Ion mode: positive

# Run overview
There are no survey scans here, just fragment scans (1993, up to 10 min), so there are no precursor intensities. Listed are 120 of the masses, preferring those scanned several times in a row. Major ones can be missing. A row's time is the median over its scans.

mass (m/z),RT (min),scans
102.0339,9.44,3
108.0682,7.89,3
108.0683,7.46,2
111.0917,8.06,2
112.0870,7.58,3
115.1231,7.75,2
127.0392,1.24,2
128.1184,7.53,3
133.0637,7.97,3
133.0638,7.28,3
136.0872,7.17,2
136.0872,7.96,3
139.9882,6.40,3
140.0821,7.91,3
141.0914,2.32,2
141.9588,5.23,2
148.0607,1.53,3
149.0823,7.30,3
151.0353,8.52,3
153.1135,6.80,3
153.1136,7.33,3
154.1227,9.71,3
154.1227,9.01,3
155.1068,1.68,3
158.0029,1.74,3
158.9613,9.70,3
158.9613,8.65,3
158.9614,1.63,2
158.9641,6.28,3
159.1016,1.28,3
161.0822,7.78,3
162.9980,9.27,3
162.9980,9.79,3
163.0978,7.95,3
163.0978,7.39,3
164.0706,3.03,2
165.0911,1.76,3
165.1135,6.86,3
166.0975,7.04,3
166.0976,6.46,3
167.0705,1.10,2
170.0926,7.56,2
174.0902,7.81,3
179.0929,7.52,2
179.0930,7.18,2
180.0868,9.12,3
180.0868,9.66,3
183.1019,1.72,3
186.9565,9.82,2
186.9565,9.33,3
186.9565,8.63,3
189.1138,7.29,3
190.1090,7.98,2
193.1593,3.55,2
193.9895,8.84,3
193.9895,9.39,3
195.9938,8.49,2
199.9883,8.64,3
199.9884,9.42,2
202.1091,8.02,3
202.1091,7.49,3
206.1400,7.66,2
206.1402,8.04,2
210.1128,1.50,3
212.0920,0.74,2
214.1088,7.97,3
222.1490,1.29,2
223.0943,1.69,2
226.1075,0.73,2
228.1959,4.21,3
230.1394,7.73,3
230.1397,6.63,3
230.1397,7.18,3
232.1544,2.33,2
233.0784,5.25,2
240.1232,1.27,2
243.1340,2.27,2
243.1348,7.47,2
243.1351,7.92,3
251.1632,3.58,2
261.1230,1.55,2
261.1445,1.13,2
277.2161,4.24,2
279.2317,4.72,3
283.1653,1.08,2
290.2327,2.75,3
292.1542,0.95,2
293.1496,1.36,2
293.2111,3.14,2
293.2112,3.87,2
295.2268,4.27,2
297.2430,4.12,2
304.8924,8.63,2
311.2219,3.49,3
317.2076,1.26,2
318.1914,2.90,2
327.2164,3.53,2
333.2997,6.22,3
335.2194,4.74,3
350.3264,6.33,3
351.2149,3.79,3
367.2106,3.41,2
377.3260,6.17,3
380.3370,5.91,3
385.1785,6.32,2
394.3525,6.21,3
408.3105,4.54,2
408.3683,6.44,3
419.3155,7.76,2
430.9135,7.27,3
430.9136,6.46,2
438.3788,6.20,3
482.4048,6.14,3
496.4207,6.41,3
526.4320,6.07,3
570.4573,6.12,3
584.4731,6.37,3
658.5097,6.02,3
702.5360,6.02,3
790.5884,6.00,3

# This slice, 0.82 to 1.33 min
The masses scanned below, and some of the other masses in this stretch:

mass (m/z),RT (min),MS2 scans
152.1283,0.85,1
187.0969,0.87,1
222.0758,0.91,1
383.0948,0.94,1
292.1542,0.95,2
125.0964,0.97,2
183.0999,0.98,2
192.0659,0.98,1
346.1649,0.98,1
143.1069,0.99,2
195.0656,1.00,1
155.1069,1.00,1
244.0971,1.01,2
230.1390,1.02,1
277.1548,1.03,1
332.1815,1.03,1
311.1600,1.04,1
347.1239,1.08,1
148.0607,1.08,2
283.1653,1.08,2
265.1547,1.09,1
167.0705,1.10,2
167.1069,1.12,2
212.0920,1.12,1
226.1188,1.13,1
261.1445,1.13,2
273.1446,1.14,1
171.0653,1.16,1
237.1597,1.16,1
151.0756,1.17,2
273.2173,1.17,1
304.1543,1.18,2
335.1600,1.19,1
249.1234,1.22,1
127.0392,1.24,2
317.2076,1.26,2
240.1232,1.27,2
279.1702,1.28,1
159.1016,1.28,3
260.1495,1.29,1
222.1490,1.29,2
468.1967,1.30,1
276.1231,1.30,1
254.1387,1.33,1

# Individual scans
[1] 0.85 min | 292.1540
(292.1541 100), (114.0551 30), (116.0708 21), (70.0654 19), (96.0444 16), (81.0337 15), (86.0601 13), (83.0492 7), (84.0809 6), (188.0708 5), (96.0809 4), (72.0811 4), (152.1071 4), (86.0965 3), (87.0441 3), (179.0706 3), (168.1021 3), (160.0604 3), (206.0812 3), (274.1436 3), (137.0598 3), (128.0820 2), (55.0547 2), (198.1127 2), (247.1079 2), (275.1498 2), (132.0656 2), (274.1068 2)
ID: The ion is C16H22NO4+.
Peak formulas, by exact mass: 55.0547: C4H7+ | 70.0654: C4H8N+ | 72.0811: C4H10N+ | 81.0337: C5H5O+ | 83.0492: C5H7O+ | 84.0809: C5H10N+ | 86.0601: C4H8NO+ | 86.0965: C5H12N+ | 87.0441: C4H7O2+ | 96.0444: C5H6NO+ (loss of C11H16O3) | 96.0809: C6H10N+ (loss of C10H12O4) | 114.0551: C5H8NO2+ (loss of C11H14O2) | 116.0708: C5H10NO2+ (loss of C11H12O2) | 132.0656: C5H10NO3+ (loss of C11H12O) | 137.0598: C8H9O2+ (loss of C8H13NO2) | 152.1071: C9H14NO+ (loss of C7H8O3) | 160.0604: C6H10NO4+ (loss of C10H12) | 168.1021: C9H14NO2+ (loss of C7H8O2) | 179.0706: C10H11O3+ (loss of C6H11NO) | 188.0708: C11H10NO2+ (loss of C5H12O2) | 198.1127: C10H16NO3+ (loss of C6H6O) | 206.0812: C11H12NO3+ (loss of C5H10O) | 274.1436: C16H20NO3+ (loss of H2O) | 292.1541: precursor

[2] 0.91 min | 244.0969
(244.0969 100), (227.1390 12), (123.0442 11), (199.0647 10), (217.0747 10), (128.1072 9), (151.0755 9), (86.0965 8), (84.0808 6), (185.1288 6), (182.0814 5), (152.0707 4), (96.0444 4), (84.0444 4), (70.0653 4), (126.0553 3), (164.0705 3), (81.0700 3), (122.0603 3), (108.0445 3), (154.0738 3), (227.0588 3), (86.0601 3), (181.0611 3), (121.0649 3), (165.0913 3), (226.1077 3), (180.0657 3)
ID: Tentative composition C14H14NO3+. A better scan would help confirm this.

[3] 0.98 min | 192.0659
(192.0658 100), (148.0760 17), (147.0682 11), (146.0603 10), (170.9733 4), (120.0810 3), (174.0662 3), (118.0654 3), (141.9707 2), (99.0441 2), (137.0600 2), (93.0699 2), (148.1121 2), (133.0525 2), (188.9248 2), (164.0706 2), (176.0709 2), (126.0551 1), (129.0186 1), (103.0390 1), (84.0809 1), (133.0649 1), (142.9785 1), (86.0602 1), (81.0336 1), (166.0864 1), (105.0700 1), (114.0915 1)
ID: The ion is C10H10NO3+.
Peak formulas, by exact mass: 81.0336: C5H5O+ (loss of C5H5NO2) | 93.0699: C7H9+ (loss of C3HNO3) | 99.0441: C5H7O2+ (loss of C5H3NO) | 103.0390: C4H7O3+ (loss of C6H3N) | 105.0700: C8H9+ (loss of C2HNO3) | 118.0654: C8H8N+ (loss of C2H2O3) | 120.0810: C8H10N+ (loss of C2O3) | 126.0551: C6H8NO2+ (loss of C4H2O) | 133.0649: C9H9O+ (loss of CHNO2) | 137.0600: C8H9O2+ (loss of C2HNO) | 146.0603: C9H8NO+ (loss of CH2O2) | 147.0682: C9H9NO+• | 148.0760: C9H10NO+ (loss of CO2) | 164.0706: C9H10NO2+ (loss of CO) | 192.0658: precursor

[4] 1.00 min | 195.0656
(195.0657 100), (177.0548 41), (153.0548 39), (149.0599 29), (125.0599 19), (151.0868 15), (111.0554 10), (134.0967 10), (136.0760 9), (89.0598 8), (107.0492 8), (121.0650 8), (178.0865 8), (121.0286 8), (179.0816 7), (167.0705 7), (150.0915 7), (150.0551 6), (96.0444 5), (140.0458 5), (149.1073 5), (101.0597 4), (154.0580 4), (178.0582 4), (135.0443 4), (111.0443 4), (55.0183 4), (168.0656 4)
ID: C10H11O4+; most likely C10H10O4 as [M+H]+. No structure assigned.
Peak formulas, by exact mass: 55.0183: C3H3O+ (loss of C7H8O3) | 107.0492: C7H7O+ (loss of C3H4O3) | 111.0443: C6H7O2+ (loss of C4H4O2) | 121.0286: C7H5O2+ (loss of C3H6O2) | 121.0650: C8H9O+ (loss of C2H2O3) | 125.0599: C7H9O2+ (loss of C3H2O2) | 135.0443: C8H7O2+ (loss of C2H4O2) | 149.0599: C9H9O2+ (loss of CH2O2) | 153.0548: C8H9O3+ (loss of C2H2O) | 167.0705: C9H11O3+ (loss of CO) | 177.0548: C10H9O3+ (loss of H2O) | 195.0657: precursor

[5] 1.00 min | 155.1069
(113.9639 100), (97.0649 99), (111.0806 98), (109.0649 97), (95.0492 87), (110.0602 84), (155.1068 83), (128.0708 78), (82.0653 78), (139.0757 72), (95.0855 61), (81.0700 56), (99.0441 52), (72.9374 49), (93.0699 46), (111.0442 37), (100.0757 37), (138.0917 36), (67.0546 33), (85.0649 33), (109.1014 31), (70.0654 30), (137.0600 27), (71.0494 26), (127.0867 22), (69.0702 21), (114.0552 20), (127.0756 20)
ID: Neutral losses: CH2O2 to 109.1014, C2H6O to 109.0649, C4H8 to 99.0441, C2H4O2 to 95.0855. By mass alone: 139.0757 C8H11O2+, 127.0867 C6H11N2O+, 127.0756 C7H11O2+, 111.0806 C7H11O+, 111.0442 C6H7O2+, 110.0602 C6H8NO+, 109.1014 C8H13+, 109.0649 C7H9O+, 100.0757 C5H10NO+, 99.0441 C5H7O2+, 97.0649 C6H9O+, 95.0855 C7H11+, 95.0492 C6H7O+, 93.0699 C7H9+, 85.0649 C5H9O+, 82.0653 C5H8N+, 81.0700 C6H9+, 71.0494 C4H7O+, 69.0702 C5H9+, 67.0546 C5H7+.

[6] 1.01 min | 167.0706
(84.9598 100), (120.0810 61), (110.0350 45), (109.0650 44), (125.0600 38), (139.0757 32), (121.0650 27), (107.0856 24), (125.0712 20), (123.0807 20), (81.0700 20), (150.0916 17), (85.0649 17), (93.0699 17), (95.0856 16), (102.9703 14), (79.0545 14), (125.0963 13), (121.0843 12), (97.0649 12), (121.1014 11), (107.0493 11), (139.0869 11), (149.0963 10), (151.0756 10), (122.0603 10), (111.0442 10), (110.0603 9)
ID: Neutral losses: CO to 139.0757, C2H2O to 125.0600, CO2 to 123.0807, CH2O2 to 121.0650. By mass alone: 139.0757 C8H11O2+, 125.0712 C6H9N2O+, 125.0600 C7H9O2+, 123.0807 C8H11O+, 122.0603 C7H8NO+, 121.0650 C8H9O+, 111.0442 C6H7O2+, 110.0603 C6H8NO+, 110.0350 C4H4N3O+, 109.0650 C7H9O+, 107.0856 C8H11+, 107.0493 C7H7O+, 97.0649 C6H9O+, 95.0856 C7H11+, 93.0699 C7H9+, 85.0649 C5H9O+, 81.0700 C6H9+, 79.0545 C6H7+.

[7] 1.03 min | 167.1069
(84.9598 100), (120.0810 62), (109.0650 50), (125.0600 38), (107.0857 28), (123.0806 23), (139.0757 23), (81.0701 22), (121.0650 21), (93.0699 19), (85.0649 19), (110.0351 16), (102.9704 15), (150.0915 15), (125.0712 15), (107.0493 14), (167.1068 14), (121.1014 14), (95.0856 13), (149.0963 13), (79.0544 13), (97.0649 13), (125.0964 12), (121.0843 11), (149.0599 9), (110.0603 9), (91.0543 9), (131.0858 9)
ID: Neutral losses: C2H4 to 139.0757, C3H6 to 125.0600, C2H6O to 121.0650, C2H4O2 to 107.0857. By mass alone: 149.0963 C10H13O+, 125.0964 C8H13O+, 125.0712 C6H9N2O+, 125.0600 C7H9O2+, 123.0806 C8H11O+, 121.1014 C9H13+, 121.0650 C8H9O+, 120.0810 C8H10N+, 110.0603 C6H8NO+, 110.0351 C4H4N3O+, 109.0650 C7H9O+, 107.0857 C8H11+, 107.0493 C7H7O+, 97.0649 C6H9O+, 95.0856 C7H11+, 93.0699 C7H9+, 91.0543 C7H7+, 85.0649 C5H9O+, 81.0701 C6H9+, 79.0544 C6H7+. Often a marker: 120.0810 (phenylalanine immonium); isomers are possible.

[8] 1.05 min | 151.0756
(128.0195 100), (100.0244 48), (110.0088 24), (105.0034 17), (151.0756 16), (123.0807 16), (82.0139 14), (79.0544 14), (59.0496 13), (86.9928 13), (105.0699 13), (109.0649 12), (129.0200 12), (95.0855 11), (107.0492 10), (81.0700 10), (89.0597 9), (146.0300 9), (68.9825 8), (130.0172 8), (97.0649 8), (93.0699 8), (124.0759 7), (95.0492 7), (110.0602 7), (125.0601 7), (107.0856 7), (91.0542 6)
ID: C9H11O2+; most likely C9H10O2 as [M+H]+. No structure assigned. Some main peaks are unassigned, so the spectrum may be mixed.

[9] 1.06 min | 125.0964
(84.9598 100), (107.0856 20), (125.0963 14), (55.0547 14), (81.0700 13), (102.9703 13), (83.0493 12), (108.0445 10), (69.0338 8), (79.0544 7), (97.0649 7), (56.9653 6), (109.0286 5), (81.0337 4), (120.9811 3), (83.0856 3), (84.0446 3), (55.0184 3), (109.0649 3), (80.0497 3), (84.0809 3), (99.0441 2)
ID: C8H13O+; most likely C8H12O as [M+H]+. No structure assigned. Some main peaks are unassigned, so the spectrum may be mixed.

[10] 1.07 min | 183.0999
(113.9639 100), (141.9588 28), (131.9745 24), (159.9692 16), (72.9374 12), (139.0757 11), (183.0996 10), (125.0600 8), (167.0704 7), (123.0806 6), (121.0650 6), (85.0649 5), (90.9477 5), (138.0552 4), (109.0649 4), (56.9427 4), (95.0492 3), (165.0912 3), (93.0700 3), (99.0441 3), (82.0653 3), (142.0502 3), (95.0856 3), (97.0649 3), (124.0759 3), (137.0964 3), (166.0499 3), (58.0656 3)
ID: Reads as inorganic or metal-containing ion. A better scan would help confirm this.

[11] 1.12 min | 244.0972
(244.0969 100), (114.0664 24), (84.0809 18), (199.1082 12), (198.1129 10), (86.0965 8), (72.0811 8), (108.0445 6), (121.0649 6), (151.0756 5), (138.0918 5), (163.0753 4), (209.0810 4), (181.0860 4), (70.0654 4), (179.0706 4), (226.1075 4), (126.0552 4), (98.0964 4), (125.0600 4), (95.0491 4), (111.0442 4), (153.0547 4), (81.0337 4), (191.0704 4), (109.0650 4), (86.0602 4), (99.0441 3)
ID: Tentative composition C14H14NO3+. A better scan would help confirm this.

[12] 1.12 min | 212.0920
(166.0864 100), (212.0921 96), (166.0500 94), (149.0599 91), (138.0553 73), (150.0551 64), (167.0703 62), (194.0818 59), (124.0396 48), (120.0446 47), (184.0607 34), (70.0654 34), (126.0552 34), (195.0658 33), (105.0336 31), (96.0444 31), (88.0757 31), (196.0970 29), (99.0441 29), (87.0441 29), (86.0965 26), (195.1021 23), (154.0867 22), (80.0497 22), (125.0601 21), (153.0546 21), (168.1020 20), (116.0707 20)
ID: The ion is C10H14NO4+.
Peak formulas, by exact mass: 70.0654: C4H8N+ (loss of C6H6O4) | 80.0497: C5H6N+ (loss of C5H8O4) | 87.0441: C4H7O2+ (loss of C6H7NO2) | 88.0757: C4H10NO+ (loss of C6H4O3) | 96.0444: C5H6NO+ (loss of C5H8O3) | 99.0441: C5H7O2+ (loss of C5H7NO2) | 105.0336: C7H5O+ (loss of C3H9NO3) | 116.0707: C5H10NO2+ (loss of C5H4O2) | 120.0446: C7H6NO+ (loss of C3H8O3) | 124.0396: C6H6NO2+ (loss of C4H8O2) | 125.0601: C7H9O2+ (loss of C3H5NO2) | 126.0552: C6H8NO2+ (loss of C4H6O2) | 138.0553: C7H8NO2+ (loss of C3H6O2) | 149.0599: C9H9O2+ (loss of CH5NO2) | 150.0551: C8H8NO2+ (loss of C2H6O2) | 153.0546: C8H9O3+ (loss of C2H5NO) | 154.0867: C8H12NO2+ (loss of C2H2O2) | 166.0500: C8H8NO3+ (loss of C2H6O) | 166.0864: C9H12NO2+ (loss of CH2O2) | 167.0703: C9H11O3+ (loss of CH3NO) | 168.1020: C9H14NO2+ (loss of CO2) | 184.0607: C8H10NO4+ (loss of C2H4) | 194.0818: C10H12NO3+ (loss of H2O) | 195.0658: C10H11O4+ (loss of NH3) | 212.0921: precursor

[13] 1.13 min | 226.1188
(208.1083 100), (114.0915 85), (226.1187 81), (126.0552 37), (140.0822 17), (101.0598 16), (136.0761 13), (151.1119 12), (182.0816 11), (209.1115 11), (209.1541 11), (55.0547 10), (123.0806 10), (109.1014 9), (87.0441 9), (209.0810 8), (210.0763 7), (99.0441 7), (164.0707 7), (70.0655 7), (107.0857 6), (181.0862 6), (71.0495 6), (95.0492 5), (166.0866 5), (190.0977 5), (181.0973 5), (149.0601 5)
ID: C10H16N3O3+; most likely C10H15N3O3 as [M+H]+. No structure assigned.
Peak formulas, by exact mass: 55.0547: C4H7+ (loss of C6H9N3O3) | 70.0655: C4H8N+ (loss of C6H8N2O3) | 71.0495: C4H7O+ (loss of C6H9N3O2) | 87.0441: C4H7O2+ (loss of C6H9N3O) | 95.0492: C6H7O+ (loss of C4H9N3O2) | 99.0441: C5H7O2+ (loss of C5H9N3O) | 101.0598: C5H9O2+ (loss of C5H7N3O) | 107.0857: C8H11+ (loss of C2H5N3O3) | 109.1014: C8H13+ (loss of C2H3N3O3) | 114.0915: C6H12NO+ (loss of C4H4N2O2) | 123.0806: C8H11O+ (loss of C2H5N3O2) | 126.0552: C6H8NO2+ (loss of C4H8N2O) | 136.0761: C8H10NO+ (loss of C2H6N2O2) | 140.0822: C6H10N3O+ (loss of C4H6O2) | 149.0601: C9H9O2+ (loss of CH7N3O) | 164.0707: C9H10NO2+ (loss of CH6N2O) | 166.0866: C9H12NO2+ (loss of CH4N2O) | 181.0973: C9H13N2O2+ (loss of CH3NO) | 182.0816: C9H12NO3+ (loss of CH4N2) | 190.0977: C10H12N3O+ (loss of 2 H2O) | 208.1083: C10H14N3O2+ (loss of H2O) | 226.1187: precursor

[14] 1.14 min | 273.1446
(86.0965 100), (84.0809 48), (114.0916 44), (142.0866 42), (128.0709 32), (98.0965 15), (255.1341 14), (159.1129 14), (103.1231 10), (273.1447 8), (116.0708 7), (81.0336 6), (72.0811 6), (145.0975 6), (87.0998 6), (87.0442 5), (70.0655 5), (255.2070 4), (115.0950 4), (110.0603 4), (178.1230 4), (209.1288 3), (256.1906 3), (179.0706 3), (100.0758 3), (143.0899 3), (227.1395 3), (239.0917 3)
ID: C12H21N2O5+; most likely C12H20N2O5 as [M+H]+. No structure assigned. Likely class: Carboxylic acids and derivatives.
Peak formulas, by exact mass: 70.0655: C4H8N+ | 72.0811: C4H10N+ | 81.0336: C5H5O+ (loss of C7H16N2O4) | 84.0809: C5H10N+ (loss of C7H11NO5) | 86.0965: C5H12N+ (loss of C7H9NO5) | 87.0442: C4H7O2+ (loss of C8H14N2O3) | 98.0965: C6H12N+ (loss of C6H9NO5) | 103.1231: C5H15N2+ (loss of C7H6O5) | 114.0916: C6H12NO+ (loss of C6H9NO4) | 116.0708: C5H10NO2+ (loss of C7H11NO3) | 128.0709: C6H10NO2+ (loss of C6H11NO3) | 142.0866: C7H12NO2+ (loss of C5H9NO3) | 145.0975: C6H13N2O2+ (loss of C6H8O3) | 159.1129: C7H15N2O2+ (loss of C5H6O3) | 255.1341: C12H19N2O4+ (loss of H2O) | 273.1447: precursor

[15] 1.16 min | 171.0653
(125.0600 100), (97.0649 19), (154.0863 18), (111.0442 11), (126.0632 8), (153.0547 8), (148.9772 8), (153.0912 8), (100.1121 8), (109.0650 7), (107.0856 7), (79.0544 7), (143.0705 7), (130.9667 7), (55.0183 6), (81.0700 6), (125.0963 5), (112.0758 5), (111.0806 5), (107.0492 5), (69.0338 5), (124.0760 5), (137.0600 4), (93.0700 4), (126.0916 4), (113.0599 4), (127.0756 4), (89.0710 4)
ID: C8H11O4+; most likely C8H10O4 as [M+H]+. No structure assigned.
Peak formulas, by exact mass: 55.0183: C3H3O+ (loss of C5H8O3) | 69.0338: C4H5O+ (loss of C4H6O3) | 79.0544: C6H7+ (loss of C2H4O4) | 81.0700: C6H9+ (loss of C2H2O4) | 93.0700: C7H9+ (loss of CH2O4) | 97.0649: C6H9O+ (loss of C2H2O3) | 107.0492: C7H7O+ (loss of CH2O2 + H2O) | 109.0650: C7H9O+ (loss of CH2O3) | 111.0442: C6H7O2+ (loss of C2H4O2) | 125.0600: C7H9O2+ (loss of CH2O2) | 143.0705: C7H11O3+ (loss of CO) | 153.0547: C8H9O3+ (loss of H2O)

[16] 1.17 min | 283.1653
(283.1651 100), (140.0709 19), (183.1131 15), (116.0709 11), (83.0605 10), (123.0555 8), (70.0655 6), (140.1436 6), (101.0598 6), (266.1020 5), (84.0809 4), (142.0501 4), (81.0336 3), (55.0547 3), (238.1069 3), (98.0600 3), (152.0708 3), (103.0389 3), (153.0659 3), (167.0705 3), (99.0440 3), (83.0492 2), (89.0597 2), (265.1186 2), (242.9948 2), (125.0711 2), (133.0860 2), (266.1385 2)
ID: C14H23N2O4+; most likely C14H22N2O4 as [M+H]+. No structure assigned. A better scan would help confirm this.
Peak formulas, by exact mass: 55.0547: C4H7+ | 70.0655: C4H8N+ | 81.0336: C5H5O+ | 83.0492: C5H7O+ | 83.0605: C4H7N2+ | 84.0809: C5H10N+ (loss of C9H13NO4) | 98.0600: C5H8NO+ (loss of C9H15NO3) | 99.0440: C5H7O2+ (loss of C9H16N2O2) | 101.0598: C5H9O2+ (loss of C9H14N2O2) | 103.0389: C4H7O3+ (loss of C10H16N2O) | 116.0709: C5H10NO2+ (loss of C9H13NO2) | 123.0555: C6H7N2O+ (loss of C8H16O3) | 125.0711: C6H9N2O+ (loss of C8H14O3) | 140.0709: C7H10NO2+ (loss of C7H13NO2) | 140.1436: C9H18N+ (loss of C5H5NO4) | 142.0501: C6H8NO3+ (loss of C8H15NO) | 152.0708: C8H10NO2+ (loss of C6H13NO2) | 153.0659: C7H9N2O2+ (loss of C7H14O2) | 167.0705: C9H11O3+ (loss of C5H12N2O) | 183.1131: C9H15N2O2+ (loss of C5H8O2) | 238.1069: C12H16NO4+ (loss of C2H7N) | 266.1385: C14H20NO4+ (loss of NH3) | 283.1651: precursor

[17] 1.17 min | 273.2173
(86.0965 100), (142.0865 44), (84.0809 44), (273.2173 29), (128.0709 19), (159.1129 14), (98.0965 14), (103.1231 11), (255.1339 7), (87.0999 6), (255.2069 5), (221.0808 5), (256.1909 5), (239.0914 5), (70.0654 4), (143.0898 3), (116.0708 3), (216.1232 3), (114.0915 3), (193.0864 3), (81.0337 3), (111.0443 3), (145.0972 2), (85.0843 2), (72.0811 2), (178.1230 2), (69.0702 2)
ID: C14H29N2O3+; most likely C14H28N2O3 as [M+H]+. No structure assigned.
Peak formulas, by exact mass: 84.0809: C5H10N+ (loss of C9H19NO3) | 86.0965: C5H12N+ (loss of C9H17NO3) | 98.0965: C6H12N+ (loss of C8H17NO3) | 103.1231: C5H15N2+ (loss of C9H14O3) | 128.0709: C6H10NO2+ (loss of C8H19NO) | 142.0865: C7H12NO2+ (loss of C7H17NO) | 159.1129: C7H15N2O2+ (loss of C7H14O) | 255.2069: C14H27N2O2+ (loss of H2O) | 256.1909: C14H26NO3+ (loss of NH3) | 273.2173: precursor

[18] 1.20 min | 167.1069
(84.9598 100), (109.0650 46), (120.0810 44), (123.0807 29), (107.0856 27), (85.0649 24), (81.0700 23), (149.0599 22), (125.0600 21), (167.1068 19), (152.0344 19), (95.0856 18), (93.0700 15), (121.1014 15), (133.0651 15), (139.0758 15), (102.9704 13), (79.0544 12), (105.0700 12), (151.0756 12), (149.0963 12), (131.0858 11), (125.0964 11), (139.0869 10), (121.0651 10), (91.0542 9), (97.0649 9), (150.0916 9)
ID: Neutral losses: C2H4 to 139.0758, C3H6 to 125.0600, CH2O2 to 121.1014, C2H4O2 to 107.0856. By mass alone: 149.0963 C10H13O+, 139.0869 C7H11N2O+, 139.0758 C8H11O2+, 125.0964 C8H13O+, 125.0600 C7H9O2+, 123.0807 C8H11O+, 121.1014 C9H13+, 121.0651 C8H9O+, 120.0810 C8H10N+, 109.0650 C7H9O+, 107.0856 C8H11+, 105.0700 C8H9+, 97.0649 C6H9O+, 95.0856 C7H11+, 93.0700 C7H9+, 91.0542 C7H7+, 85.0649 C5H9O+, 81.0700 C6H9+, 79.0544 C6H7+. Often a marker: 120.0810 (phenylalanine immonium); isomers are possible.

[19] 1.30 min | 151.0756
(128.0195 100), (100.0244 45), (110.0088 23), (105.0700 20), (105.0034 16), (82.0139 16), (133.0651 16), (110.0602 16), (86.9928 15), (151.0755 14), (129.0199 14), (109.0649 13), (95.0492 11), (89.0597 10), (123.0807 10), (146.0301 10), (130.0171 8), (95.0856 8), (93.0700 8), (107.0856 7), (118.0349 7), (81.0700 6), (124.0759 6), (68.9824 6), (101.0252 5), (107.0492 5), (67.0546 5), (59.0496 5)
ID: The ion is C9H11O2+. Some main peaks are unassigned, so the spectrum may be mixed.

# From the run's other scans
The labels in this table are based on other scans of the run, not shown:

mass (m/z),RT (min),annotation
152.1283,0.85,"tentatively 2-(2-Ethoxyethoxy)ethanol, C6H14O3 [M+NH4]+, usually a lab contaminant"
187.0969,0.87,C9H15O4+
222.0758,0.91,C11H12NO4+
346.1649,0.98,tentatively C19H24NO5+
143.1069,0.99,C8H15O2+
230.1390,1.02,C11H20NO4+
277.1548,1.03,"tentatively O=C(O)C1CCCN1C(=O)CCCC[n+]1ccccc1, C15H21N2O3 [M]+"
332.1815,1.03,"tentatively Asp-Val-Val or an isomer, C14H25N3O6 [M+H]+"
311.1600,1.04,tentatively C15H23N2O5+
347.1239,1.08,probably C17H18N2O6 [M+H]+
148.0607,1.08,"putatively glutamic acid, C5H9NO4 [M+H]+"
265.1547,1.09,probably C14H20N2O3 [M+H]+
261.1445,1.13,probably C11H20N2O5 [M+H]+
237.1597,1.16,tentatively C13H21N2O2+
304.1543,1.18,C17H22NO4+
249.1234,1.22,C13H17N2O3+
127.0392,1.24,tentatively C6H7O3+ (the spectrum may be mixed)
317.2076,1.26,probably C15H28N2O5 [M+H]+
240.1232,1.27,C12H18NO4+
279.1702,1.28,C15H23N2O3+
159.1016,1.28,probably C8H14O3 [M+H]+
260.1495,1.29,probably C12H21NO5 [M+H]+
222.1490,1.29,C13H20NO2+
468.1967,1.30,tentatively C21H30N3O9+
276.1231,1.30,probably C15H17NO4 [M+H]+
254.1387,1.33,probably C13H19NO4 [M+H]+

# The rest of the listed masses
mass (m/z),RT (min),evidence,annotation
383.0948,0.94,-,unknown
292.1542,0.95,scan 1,C16H22NO4+
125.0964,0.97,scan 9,probably C8H12O [M+H]+ (the spectrum may be mixed)
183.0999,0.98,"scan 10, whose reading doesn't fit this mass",unknown
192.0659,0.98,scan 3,C10H10NO3+
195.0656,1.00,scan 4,probably C10H10O4 [M+H]+
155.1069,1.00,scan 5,unknown
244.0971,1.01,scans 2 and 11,tentatively C14H14NO3+
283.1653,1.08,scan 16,probably C14H22N2O4 [M+H]+
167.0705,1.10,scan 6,unknown
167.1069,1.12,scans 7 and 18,unknown
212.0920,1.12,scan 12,C10H14NO4+
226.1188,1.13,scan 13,probably C10H15N3O3 [M+H]+
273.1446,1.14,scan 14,probably C12H20N2O5 [M+H]+
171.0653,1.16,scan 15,probably C8H10O4 [M+H]+
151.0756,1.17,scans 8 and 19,probably C9H10O2 [M+H]+ (the spectrum may be mixed)
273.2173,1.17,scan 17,probably C14H28N2O3 [M+H]+
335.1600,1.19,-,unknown